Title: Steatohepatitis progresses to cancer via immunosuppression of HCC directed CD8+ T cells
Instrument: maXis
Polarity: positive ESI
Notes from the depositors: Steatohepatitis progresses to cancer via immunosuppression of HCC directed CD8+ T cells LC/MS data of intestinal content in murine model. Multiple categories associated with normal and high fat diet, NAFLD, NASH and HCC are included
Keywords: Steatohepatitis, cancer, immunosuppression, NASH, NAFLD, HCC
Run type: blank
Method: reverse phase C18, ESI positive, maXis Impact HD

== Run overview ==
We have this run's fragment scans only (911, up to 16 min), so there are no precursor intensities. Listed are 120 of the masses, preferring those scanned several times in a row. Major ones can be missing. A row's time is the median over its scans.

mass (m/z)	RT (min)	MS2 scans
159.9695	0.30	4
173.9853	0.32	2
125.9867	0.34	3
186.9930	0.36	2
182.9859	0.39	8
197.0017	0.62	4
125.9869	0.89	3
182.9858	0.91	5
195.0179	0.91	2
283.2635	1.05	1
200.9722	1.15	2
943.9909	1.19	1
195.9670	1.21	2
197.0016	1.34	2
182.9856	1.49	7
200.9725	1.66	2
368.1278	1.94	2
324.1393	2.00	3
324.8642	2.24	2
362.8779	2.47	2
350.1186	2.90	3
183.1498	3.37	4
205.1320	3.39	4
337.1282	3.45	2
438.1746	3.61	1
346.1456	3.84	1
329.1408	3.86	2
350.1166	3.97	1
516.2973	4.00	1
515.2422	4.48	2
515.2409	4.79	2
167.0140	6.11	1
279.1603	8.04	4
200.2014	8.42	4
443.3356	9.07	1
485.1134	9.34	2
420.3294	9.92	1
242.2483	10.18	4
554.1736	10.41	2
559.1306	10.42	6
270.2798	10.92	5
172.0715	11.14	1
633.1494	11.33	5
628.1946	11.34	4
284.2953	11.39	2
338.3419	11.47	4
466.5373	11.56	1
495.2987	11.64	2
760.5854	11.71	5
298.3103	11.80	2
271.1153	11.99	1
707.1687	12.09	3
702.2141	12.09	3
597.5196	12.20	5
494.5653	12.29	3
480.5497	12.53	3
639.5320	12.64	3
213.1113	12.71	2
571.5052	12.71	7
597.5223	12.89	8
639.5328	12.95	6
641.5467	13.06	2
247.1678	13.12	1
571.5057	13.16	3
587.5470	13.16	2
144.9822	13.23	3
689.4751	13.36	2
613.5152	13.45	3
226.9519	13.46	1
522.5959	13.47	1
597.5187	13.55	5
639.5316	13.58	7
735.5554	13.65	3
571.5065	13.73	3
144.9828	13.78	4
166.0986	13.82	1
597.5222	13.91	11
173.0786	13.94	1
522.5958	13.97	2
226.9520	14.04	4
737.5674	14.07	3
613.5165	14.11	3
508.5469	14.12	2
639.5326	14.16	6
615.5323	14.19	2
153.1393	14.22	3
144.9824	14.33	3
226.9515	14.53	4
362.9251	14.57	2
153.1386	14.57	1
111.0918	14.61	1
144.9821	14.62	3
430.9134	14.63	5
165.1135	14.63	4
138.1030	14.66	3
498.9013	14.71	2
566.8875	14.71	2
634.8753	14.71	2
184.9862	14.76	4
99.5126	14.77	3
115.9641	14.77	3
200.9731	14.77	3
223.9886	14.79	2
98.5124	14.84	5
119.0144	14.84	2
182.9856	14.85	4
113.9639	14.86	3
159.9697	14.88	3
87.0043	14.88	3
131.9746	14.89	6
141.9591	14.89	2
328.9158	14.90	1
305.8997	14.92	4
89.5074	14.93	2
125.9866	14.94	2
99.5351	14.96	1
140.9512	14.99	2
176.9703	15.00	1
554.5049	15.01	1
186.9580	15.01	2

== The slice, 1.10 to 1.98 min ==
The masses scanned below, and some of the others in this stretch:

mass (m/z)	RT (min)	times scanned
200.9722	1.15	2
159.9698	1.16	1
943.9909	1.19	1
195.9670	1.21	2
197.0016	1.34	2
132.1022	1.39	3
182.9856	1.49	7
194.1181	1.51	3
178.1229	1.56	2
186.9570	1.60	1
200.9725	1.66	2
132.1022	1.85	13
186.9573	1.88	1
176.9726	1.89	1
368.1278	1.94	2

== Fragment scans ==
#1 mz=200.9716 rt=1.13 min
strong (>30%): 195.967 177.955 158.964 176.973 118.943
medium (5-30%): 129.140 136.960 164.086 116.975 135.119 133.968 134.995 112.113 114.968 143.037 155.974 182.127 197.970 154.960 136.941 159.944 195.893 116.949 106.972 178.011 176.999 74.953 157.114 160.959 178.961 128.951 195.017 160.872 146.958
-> Not annotated.

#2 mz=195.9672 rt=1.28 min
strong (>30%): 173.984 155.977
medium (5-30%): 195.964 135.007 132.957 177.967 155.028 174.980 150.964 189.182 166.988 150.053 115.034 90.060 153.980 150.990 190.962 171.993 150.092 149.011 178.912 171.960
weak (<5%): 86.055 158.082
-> Ion formula probably C5H3NNaO4S+. Another ion of the same compound would help confirm this. Much of the strong signal is not assigned to this ion.

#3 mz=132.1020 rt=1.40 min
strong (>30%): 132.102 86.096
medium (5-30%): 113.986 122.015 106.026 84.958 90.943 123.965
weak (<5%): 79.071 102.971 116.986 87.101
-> Likely formula C6H13NO2 ([M+H]+, ion C6H14NO2+). Estimated probability 0.92. Likely class: Carboxylic acids and derivatives. This scan alone may not settle the call.
Peak formulas, by exact mass:
- 86.096 C5H12N+ (CH2O2 lost)
- 132.102 C6H14NO2+ (precursor)
Chance of each structure for C6H13NO2 [M+H]+:
- 16% Leucine, CC(C)CC(N)C(=O)O
- 4% Isoleucine, CCC(C)C(N)C(=O)O
- 80% other

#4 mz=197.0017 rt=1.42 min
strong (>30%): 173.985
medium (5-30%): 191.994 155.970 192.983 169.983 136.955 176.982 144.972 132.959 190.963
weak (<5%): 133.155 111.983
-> Likely inorganic or metal-containing ion. Estimated probability 0.80.

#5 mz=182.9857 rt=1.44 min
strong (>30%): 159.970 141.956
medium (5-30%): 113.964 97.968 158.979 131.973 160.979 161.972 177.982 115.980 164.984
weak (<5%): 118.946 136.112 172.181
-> Likely inorganic or metal-containing ion. Estimated probability 0.80.

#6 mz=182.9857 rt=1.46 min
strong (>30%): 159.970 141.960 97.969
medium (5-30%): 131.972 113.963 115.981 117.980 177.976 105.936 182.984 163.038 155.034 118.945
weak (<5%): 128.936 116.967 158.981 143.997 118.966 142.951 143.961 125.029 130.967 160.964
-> Likely inorganic or metal-containing ion. Estimated probability 0.80.

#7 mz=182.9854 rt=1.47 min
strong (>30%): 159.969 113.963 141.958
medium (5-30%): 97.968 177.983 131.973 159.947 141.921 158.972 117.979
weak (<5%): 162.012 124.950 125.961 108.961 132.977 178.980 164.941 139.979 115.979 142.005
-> Likely inorganic or metal-containing ion. Estimated probability 0.80.

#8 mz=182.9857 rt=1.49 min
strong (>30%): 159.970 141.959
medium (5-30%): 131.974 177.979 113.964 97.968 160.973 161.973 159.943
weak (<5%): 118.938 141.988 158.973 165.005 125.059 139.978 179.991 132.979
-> Likely inorganic or metal-containing ion. Estimated probability 0.80.

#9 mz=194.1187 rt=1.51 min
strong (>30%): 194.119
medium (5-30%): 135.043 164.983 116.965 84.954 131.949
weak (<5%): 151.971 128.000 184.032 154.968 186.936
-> Ion formula C11H16NO2+; adduct and structure open. This scan alone may not settle the call.

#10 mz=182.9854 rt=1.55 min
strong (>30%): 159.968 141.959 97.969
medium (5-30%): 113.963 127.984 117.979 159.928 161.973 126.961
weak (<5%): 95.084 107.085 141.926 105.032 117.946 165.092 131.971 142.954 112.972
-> Likely inorganic or metal-containing ion. Estimated probability 0.80.

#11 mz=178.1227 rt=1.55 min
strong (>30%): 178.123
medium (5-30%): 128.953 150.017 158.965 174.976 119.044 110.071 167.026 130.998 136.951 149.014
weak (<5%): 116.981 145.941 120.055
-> Ion formula probably C11H16NO+. This scan alone may not settle the call.

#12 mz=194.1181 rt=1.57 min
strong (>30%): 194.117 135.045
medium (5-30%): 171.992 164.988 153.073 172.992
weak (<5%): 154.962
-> Ion formula probably C11H16NO2+. Estimated probability 0.65.
Peak formulas, by exact mass:
- 135.045 C8H7O2+ (C3H9N lost)
- 194.117 C11H16NO2+ (precursor)

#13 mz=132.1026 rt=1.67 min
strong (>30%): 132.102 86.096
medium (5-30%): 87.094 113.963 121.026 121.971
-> Likely formula C6H13NO2 ([M+H]+, ion C6H14NO2+). Estimated probability 0.75. Likely class: Carboxylic acids and derivatives.
Peak formulas, by exact mass:
- 86.096 C5H12N+ (CH2O2 lost)
- 132.102 C6H14NO2+ (precursor)

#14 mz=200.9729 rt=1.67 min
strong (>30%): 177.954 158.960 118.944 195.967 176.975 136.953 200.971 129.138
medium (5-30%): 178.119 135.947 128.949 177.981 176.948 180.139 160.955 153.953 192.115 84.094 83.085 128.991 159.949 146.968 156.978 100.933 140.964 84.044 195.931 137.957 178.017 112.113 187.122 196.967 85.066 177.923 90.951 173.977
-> Not annotated.

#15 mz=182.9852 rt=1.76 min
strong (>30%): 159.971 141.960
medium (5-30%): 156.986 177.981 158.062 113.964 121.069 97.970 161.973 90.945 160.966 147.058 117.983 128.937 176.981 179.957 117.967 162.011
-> Likely inorganic or metal-containing ion. Estimated probability 0.80.

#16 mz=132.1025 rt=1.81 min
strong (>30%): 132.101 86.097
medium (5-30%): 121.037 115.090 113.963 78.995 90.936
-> Likely formula C6H13NO2 ([M+H]+, ion C6H14NO2+). This scan alone may not settle the call. Estimated probability 0.89.
Peak formulas, by exact mass:
- 86.097 C5H12N+ (CH2O2 lost)
- 132.101 C6H14NO2+ (precursor)
Chance of each structure for C6H13NO2 [M+H]+:
- 23% Isoleucine, CCC(C)C(N)C(=O)O
- 4% Leucine, CC(C)CC(N)C(=O)O
- 73% other

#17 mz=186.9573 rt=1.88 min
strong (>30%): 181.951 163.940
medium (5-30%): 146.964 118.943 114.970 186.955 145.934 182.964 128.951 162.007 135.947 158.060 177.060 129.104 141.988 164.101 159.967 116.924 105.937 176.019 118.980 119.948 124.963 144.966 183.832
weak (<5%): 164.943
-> Likely inorganic or metal-containing ion. Estimated probability 0.80.

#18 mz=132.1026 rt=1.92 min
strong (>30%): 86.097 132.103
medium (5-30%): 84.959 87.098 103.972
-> [M+H]+ of C6H13NO2; a weak lead is Leucine, CC(C)CC(N)C(=O)O or something close to it. Estimated probability 0.62.
Peak formulas, by exact mass:
- 86.097 C5H12N+ (CH2O2 lost)
- 132.103 C6H14NO2+ (precursor)

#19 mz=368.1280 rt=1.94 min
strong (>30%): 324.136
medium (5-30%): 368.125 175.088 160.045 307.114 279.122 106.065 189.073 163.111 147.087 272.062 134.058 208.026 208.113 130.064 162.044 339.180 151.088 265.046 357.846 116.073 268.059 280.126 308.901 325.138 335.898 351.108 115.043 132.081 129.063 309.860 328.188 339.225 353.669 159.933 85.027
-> Likely formula C16H21N3O5S ([M+H]+, ion C16H22N3O5S+). Estimated probability 0.89. Likely class: Carboxylic acids and derivatives. This scan alone may not settle the call.
Peak formulas, by exact mass:
- 85.027 C4H5O2+
- 106.065 C7H8N+
- 130.064 C9H8N+
- 132.081 C9H10N+
- 151.088 C8H11N2O+
- 163.111 C11H15O+
- 189.073 C12H13S+
- 279.122 C15H19O5+ (CH3N3S lost)
- 307.114 C15H19N2O3S+ (CH3NO2 lost)
- 324.136 C15H22N3O3S+ (CO2 lost)
- 368.125 C16H22N3O5S+ (precursor)
Chance of each structure for C16H21N3O5S [M+H]+:
- 41% CC1(C)SC(C(NC(=O)C(N)c2ccccc2)C(=O)O)NC1C(=O)O
- 59% other

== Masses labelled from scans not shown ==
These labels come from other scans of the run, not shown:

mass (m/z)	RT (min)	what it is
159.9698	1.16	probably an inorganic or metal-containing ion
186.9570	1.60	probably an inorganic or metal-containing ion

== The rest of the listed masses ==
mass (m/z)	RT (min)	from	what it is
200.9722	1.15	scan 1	unknown
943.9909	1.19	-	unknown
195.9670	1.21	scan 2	tentatively C5H3NNaO4S+ (the spectrum may be mixed)
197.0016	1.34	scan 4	probably an inorganic or metal-containing ion
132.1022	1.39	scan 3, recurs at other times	probably C6H13NO2 [M+H]+ (perhaps background, or a peak's tail)
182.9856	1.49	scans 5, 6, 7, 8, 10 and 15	probably an inorganic or metal-containing ion
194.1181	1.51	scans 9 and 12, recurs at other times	probably C11H16NO2+ (perhaps background, or a peak's tail)
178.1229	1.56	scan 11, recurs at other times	tentatively C11H16NO+ (perhaps background, or a peak's tail)
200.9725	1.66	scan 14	unknown
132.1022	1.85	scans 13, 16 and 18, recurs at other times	tentatively Leucine or an isomer, C6H13NO2 [M+H]+ (perhaps background, or a peak's tail)
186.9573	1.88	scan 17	probably an inorganic or metal-containing ion
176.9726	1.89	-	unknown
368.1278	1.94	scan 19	probably C16H21N3O5S [M+H]+